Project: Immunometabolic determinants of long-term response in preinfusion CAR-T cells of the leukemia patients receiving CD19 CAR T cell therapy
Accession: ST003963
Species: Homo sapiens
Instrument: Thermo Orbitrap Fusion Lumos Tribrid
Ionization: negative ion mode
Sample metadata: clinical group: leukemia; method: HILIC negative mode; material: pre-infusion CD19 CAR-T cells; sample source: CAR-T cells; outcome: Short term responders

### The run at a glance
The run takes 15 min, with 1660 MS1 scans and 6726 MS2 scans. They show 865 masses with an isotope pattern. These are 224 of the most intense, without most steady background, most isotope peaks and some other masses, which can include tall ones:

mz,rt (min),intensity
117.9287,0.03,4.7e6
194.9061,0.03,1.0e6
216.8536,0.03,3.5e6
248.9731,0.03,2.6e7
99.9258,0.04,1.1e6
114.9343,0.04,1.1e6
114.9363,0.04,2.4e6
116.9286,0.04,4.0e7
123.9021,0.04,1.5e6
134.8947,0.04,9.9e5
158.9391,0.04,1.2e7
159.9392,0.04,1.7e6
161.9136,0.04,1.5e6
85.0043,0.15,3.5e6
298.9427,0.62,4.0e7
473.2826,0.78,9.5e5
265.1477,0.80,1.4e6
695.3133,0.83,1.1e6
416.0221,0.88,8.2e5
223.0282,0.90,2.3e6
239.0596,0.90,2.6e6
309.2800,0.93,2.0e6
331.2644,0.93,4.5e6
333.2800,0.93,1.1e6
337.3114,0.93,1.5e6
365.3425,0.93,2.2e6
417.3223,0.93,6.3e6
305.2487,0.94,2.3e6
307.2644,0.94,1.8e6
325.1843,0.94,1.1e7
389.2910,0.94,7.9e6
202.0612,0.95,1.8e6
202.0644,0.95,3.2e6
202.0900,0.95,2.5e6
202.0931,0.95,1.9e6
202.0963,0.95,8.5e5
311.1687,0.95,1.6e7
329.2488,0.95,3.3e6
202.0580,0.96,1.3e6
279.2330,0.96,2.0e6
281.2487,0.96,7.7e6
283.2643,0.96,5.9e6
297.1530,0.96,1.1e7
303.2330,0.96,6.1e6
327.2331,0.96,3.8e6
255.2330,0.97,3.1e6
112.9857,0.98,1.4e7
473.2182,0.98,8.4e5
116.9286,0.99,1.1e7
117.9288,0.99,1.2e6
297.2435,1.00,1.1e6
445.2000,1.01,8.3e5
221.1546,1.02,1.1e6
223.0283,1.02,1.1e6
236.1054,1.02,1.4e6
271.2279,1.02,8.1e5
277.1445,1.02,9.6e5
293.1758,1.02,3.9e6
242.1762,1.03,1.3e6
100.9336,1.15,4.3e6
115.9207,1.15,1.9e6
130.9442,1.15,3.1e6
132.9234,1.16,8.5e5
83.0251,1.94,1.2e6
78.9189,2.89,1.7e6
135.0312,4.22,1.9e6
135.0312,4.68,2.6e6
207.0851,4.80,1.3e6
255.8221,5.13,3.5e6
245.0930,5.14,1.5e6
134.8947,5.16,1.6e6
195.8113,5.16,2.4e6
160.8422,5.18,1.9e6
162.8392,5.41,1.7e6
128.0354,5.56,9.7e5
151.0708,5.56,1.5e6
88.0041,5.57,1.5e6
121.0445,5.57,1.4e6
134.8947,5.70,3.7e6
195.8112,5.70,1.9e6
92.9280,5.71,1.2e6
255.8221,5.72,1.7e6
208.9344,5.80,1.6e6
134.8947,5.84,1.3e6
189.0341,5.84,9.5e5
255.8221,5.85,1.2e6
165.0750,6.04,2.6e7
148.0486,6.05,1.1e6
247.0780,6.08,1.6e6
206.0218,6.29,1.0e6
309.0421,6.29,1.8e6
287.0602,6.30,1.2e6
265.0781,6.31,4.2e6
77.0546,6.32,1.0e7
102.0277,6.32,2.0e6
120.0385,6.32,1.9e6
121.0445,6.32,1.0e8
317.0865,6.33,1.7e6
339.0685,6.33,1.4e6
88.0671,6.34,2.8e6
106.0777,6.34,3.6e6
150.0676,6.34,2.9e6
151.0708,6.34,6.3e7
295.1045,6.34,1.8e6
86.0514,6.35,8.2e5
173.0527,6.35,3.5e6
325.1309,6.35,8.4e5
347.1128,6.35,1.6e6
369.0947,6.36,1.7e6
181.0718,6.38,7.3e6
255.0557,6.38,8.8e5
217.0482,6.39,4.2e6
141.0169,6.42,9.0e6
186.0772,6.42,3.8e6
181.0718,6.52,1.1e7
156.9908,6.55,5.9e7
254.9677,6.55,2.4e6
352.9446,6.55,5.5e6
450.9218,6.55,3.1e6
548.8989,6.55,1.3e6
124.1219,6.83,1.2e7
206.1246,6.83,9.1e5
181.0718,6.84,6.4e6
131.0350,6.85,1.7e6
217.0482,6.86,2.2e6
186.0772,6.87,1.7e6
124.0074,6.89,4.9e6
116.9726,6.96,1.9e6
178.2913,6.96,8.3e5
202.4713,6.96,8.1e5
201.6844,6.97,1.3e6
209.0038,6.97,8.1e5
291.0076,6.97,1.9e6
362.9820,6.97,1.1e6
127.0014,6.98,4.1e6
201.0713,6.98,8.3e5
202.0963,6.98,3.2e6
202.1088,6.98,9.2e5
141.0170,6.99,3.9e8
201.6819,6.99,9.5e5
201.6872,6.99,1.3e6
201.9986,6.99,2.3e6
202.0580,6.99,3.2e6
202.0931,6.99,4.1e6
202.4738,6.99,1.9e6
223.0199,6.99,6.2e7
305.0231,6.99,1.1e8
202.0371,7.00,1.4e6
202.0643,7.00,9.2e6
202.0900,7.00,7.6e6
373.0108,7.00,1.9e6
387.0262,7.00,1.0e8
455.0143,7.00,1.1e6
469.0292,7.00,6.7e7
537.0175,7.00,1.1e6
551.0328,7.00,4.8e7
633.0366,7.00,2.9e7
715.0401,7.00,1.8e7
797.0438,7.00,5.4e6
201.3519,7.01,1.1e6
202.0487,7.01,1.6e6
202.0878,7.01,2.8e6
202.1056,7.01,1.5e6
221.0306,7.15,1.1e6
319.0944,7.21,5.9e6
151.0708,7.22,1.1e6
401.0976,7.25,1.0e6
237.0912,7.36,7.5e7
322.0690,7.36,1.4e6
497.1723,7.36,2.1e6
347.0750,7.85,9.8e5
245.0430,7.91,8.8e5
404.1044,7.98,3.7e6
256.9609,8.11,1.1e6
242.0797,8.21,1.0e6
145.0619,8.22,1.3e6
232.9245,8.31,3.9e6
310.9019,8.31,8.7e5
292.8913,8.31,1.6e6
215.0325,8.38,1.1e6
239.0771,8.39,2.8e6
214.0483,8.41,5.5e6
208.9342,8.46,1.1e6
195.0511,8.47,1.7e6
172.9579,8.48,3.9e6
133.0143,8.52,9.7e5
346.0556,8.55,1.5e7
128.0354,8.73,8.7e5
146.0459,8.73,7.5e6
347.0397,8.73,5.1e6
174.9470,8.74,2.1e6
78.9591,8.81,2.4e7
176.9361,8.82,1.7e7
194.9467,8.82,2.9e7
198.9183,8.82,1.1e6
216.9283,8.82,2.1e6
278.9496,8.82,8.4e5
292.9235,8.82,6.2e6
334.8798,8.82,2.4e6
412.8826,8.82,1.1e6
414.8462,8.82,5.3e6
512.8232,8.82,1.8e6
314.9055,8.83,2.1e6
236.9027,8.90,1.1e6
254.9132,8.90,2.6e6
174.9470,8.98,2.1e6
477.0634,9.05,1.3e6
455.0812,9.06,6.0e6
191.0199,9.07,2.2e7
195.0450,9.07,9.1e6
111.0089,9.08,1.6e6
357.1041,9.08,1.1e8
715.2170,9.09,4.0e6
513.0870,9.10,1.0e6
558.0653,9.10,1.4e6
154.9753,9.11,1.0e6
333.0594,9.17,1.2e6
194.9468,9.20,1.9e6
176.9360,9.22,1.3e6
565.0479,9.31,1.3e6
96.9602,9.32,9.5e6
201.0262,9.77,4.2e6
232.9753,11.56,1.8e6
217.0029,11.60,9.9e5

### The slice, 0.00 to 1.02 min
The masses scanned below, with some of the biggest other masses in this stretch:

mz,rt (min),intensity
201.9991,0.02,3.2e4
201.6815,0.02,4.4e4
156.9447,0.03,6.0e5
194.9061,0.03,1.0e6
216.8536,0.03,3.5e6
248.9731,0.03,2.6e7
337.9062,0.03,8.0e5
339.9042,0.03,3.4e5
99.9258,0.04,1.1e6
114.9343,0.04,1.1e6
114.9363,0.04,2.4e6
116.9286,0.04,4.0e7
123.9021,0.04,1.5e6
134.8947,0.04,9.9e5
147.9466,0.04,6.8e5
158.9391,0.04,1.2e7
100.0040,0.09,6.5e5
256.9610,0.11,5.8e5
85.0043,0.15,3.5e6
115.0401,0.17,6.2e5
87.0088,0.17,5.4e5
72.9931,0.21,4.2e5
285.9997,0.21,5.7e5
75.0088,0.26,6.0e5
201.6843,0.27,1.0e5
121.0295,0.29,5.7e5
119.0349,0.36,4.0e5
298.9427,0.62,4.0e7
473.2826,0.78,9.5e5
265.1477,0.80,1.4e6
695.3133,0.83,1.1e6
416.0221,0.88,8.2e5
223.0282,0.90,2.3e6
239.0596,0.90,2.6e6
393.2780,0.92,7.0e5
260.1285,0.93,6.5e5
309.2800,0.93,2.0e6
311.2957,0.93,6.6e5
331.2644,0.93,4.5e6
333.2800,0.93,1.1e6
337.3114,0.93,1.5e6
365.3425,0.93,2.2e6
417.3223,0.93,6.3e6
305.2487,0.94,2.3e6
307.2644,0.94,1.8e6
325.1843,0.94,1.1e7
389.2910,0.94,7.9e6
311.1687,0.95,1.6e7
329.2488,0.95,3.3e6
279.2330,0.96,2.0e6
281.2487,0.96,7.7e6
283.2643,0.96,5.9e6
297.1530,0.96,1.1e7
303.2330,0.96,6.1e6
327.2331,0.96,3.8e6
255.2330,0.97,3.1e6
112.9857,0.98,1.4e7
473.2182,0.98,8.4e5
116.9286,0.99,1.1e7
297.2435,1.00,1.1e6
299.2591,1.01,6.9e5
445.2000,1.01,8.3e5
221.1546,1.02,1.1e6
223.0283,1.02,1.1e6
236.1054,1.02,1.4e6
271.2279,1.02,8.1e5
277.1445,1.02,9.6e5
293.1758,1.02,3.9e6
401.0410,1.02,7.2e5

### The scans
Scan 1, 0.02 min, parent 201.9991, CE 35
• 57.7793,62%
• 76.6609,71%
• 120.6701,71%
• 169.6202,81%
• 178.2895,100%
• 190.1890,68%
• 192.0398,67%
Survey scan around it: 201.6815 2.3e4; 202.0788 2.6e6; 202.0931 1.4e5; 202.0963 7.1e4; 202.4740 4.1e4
Reads as inorganic or metal-containing ion. This scan alone may not settle the call. Confidence 0.77. The spectrum may be mixed.

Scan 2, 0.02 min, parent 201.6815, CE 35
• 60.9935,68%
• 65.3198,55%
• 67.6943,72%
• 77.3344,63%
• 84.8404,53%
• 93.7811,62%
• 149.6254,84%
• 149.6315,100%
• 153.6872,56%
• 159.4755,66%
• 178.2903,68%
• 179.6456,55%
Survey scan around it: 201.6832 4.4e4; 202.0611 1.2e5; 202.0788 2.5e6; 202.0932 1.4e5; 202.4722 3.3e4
Reads as inorganic or metal-containing ion. This scan alone may not settle the call. Confidence 0.78. The spectrum may be mixed.

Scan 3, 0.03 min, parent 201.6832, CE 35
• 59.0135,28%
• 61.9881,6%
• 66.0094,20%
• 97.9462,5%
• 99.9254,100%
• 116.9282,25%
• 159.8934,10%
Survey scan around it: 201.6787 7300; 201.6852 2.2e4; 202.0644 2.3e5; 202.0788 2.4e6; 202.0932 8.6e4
Reads as inorganic or metal-containing ion. Confidence 0.80. The spectrum may be mixed.

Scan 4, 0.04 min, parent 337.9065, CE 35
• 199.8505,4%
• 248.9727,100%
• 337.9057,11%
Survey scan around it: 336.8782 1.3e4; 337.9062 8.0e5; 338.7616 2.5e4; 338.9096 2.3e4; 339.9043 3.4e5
Reads as inorganic or metal-containing ion. Confidence 0.80.

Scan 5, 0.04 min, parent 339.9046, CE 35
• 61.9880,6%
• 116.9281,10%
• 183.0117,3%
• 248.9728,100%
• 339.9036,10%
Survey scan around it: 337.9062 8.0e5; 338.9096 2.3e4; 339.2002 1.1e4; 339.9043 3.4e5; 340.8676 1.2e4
Reads as inorganic or metal-containing ion. Confidence 0.80.

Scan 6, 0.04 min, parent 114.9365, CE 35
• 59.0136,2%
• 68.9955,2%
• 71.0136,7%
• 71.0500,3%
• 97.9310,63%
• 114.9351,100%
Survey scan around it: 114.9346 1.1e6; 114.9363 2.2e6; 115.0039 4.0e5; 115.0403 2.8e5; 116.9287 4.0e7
No confident formula. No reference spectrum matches. The spectrum may be mixed.

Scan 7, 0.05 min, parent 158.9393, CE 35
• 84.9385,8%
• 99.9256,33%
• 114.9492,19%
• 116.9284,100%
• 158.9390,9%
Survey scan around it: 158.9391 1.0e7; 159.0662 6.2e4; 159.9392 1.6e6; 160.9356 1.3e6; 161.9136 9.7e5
Reads as inorganic or metal-containing ion. Confidence 0.80.

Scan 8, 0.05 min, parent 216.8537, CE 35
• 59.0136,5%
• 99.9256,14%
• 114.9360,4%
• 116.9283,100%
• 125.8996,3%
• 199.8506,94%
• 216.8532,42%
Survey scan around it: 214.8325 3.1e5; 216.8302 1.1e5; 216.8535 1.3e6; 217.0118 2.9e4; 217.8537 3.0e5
Reads as inorganic or metal-containing ion. Confidence 0.80.

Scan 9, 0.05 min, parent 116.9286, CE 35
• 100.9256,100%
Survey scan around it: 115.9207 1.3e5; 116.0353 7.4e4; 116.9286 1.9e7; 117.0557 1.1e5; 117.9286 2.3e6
Reads as inorganic or metal-containing ion. Confidence 0.80.

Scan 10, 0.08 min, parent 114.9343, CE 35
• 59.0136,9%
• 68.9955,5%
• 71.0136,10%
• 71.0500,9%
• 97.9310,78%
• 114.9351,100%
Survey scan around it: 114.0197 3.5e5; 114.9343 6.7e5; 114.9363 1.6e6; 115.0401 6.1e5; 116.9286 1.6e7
No confident formula. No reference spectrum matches. The spectrum may be mixed.

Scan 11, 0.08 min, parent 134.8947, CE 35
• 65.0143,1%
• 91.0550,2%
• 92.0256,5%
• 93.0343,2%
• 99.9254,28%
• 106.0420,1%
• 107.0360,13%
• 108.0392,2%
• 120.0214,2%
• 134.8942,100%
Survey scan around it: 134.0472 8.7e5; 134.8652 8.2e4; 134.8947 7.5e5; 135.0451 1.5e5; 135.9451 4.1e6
No confident formula. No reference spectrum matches.

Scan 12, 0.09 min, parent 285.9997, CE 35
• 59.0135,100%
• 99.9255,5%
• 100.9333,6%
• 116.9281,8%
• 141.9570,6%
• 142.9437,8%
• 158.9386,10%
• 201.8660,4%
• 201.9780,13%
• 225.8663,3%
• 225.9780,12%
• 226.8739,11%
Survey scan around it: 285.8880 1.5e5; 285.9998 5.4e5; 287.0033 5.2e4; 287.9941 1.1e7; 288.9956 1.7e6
Mass differences fit C2H4O2 to 225.9780. By mass alone: 59.0135 C2H3O2-. No confident formula. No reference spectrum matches.

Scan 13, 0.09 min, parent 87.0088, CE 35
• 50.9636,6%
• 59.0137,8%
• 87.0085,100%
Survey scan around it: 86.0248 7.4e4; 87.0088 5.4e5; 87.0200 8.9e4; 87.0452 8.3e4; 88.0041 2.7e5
Mass differences fit CO to 59.0137. Tentative composition C3H3O3-. This scan alone may not settle the call. Confidence 0.80.
Chance of each structure for C3H4O3 [M-H]-:
  3-(hydroxymethyl)oxiran-2-one, O=C1OC1CO, p=0.06
  Glycidic acid, O=C(O)C1CO1, p=0.06
  3-hydroxyoxetan-2-one, O=C1OCC1O (in silico), p=0.05
  something else, p=0.83

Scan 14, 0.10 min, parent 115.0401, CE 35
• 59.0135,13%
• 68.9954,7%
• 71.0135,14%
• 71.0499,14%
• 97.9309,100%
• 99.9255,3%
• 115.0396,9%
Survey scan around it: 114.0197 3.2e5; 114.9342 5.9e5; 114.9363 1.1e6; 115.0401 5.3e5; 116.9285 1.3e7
Fragment formulas: 71.0499 C4H7O-, 71.0135 C3H3O2-, 59.0135 C2H3O2-. Composition C5H7O3-; not identified further. The spectrum may be mixed.

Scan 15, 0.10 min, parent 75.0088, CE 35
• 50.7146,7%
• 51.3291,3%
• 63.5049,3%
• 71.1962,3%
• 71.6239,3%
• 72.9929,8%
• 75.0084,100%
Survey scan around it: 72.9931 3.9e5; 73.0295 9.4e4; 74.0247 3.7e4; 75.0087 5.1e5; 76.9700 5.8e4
Composition C2H3O3-; not identified further. This scan alone may not settle the call.

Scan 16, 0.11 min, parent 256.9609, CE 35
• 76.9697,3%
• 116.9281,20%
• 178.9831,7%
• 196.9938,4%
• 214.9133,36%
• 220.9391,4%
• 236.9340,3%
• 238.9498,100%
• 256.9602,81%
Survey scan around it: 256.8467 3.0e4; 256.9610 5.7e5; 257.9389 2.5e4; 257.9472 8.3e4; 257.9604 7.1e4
Reads as inorganic or metal-containing ion. Confidence 0.80.

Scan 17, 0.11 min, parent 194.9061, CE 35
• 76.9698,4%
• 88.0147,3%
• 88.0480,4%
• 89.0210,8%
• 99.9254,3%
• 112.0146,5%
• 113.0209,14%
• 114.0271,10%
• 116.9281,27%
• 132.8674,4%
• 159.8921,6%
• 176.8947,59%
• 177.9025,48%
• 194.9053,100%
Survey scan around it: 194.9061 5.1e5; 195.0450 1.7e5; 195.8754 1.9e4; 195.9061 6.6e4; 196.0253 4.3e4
Reads as metal adduct ion. Confidence 0.85.

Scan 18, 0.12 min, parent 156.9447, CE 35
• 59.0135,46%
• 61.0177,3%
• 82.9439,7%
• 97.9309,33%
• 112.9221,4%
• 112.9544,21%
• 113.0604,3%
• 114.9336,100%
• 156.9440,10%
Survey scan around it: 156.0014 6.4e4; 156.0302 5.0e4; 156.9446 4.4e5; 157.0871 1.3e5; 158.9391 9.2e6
Probably not a sample metabolite as such: nickel adduct ion, NiC5H2NNa-. Confidence 0.86.

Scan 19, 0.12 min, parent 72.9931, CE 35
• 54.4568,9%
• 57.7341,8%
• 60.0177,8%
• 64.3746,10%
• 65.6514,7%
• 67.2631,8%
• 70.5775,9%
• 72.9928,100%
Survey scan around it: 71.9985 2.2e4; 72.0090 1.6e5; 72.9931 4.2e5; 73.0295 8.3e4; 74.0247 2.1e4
Composition C2HO3-; not identified further. This scan alone may not settle the call.

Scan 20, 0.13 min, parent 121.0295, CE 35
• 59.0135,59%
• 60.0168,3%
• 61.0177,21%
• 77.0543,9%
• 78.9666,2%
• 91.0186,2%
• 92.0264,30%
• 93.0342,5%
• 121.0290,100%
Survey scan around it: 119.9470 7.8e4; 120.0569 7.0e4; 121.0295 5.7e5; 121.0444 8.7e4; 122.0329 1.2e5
Ion C7H5O2-, likely [M-H]- of C7H6O2; structure open.

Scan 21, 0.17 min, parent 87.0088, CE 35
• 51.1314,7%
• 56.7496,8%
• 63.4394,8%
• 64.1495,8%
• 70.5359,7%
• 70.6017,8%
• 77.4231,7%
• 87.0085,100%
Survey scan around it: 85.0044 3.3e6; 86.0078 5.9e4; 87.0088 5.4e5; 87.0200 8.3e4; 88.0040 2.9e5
Tentative composition C3H3O3-. This scan alone may not settle the call.

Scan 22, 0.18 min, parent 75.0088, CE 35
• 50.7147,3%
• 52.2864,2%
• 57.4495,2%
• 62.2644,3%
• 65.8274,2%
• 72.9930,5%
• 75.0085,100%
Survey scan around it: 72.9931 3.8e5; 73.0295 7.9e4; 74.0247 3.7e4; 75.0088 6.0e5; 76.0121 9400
Composition C2H3O3-; not identified further. This scan alone may not settle the call.

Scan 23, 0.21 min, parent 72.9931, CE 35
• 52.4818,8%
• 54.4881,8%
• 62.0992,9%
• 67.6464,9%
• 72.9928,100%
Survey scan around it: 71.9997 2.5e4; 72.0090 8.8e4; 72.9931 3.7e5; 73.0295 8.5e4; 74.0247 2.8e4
Composition C2HO3-; not identified further. This scan alone may not settle the call.

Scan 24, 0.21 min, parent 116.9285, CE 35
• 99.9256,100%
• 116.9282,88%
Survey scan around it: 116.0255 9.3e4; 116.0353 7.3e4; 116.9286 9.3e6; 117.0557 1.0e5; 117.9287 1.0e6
Reads as inorganic or metal-containing ion. This scan alone may not settle the call. Confidence 0.78.

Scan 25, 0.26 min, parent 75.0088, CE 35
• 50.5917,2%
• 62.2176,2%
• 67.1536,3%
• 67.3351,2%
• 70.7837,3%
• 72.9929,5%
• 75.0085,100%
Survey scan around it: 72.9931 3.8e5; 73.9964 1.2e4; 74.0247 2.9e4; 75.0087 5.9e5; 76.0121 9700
Composition C2H3O3-; not identified further. This scan alone may not settle the call.

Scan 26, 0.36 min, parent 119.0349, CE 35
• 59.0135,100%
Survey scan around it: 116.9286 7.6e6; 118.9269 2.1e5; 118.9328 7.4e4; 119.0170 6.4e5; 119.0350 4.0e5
Composition C4H7O4-; not identified further. Confidence 1.00.

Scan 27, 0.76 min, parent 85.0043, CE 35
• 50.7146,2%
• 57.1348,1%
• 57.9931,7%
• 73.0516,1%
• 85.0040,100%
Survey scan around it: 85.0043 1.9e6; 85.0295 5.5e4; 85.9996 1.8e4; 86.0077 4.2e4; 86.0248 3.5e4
Mass differences fit HCN to 57.9931. Ion C2HN2O2-, likely [M-H]- of C2H2N2O2; structure open. This scan alone may not settle the call. Confidence 0.92.
Chance of each structure for C2H2N2O2 [M-H]-:
  1-cyano-N-hydroxyformamide, N#CC(=O)NO, p=0.43
  Furoxan, [O-][n+]1ccno1, p=0.06
  something else, p=0.51

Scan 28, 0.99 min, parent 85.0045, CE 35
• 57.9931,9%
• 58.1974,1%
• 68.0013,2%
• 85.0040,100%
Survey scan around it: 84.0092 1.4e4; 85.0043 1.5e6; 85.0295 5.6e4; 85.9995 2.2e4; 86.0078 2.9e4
Mass differences fit HCN to 57.9931. Ion C2HN2O2-, likely [M-H]- of C2H2N2O2; structure open. Confidence 0.99.
Chance of each structure for C2H2N2O2 [M-H]-:
  1-cyano-N-hydroxyformamide, N#CC(=O)NO, p=0.50
  Furoxan, [O-][n+]1ccno1, p=0.07
  something else, p=0.43

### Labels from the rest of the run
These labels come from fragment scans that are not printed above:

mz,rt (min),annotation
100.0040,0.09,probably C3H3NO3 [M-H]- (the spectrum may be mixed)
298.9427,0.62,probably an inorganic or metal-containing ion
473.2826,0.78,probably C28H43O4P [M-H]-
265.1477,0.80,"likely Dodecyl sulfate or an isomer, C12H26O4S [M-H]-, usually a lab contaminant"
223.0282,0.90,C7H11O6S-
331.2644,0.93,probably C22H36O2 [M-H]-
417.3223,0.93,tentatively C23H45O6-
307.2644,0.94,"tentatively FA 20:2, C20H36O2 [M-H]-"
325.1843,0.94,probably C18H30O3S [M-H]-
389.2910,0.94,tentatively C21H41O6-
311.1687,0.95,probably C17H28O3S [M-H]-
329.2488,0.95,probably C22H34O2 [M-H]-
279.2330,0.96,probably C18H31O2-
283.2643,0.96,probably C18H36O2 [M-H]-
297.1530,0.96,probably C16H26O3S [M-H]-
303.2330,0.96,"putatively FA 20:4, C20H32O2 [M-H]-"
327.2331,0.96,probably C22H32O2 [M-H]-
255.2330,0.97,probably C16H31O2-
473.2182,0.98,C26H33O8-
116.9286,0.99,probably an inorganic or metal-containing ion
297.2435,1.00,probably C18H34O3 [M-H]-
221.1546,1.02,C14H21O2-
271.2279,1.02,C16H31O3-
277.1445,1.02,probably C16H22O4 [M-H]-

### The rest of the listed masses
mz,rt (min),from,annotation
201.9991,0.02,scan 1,probably an inorganic or metal-containing ion
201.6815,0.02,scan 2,probably an inorganic or metal-containing ion
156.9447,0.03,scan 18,probably a nickel adduct ion
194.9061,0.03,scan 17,probably a metal adduct ion
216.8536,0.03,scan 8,probably an inorganic or metal-containing ion
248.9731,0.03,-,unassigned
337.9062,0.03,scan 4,probably an inorganic or metal-containing ion
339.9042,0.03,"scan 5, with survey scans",probably an isotope peak of 337.9062
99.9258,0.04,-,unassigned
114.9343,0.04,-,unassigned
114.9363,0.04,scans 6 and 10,unassigned
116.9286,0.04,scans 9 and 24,probably an inorganic or metal-containing ion
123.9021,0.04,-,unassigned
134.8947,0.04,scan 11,unassigned
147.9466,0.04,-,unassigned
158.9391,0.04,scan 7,probably an inorganic or metal-containing ion
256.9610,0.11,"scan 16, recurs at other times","probably an inorganic or metal-containing ion (perhaps background, or a peak's tail)"
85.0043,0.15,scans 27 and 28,probably C2H2N2O2 [M-H]-
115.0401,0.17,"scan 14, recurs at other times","probably C5H7O3- (the spectrum may be mixed) (perhaps background, or a peak's tail)"
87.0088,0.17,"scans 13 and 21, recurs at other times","tentatively C3H3O3- (perhaps background, or a peak's tail)"
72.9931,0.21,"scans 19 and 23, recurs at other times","probably C2HO3- (perhaps background, or a peak's tail)"
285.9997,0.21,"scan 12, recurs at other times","unassigned (perhaps background, or a peak's tail)"
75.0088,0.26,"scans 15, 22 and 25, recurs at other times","probably C2H3O3- (perhaps background, or a peak's tail)"
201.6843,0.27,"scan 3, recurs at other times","probably an inorganic or metal-containing ion (perhaps background, or a peak's tail)"
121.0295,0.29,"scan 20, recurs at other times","probably C7H6O2 [M-H]- (perhaps background, or a peak's tail)"
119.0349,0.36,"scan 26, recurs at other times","C4H7O4- (perhaps background, or a peak's tail)"
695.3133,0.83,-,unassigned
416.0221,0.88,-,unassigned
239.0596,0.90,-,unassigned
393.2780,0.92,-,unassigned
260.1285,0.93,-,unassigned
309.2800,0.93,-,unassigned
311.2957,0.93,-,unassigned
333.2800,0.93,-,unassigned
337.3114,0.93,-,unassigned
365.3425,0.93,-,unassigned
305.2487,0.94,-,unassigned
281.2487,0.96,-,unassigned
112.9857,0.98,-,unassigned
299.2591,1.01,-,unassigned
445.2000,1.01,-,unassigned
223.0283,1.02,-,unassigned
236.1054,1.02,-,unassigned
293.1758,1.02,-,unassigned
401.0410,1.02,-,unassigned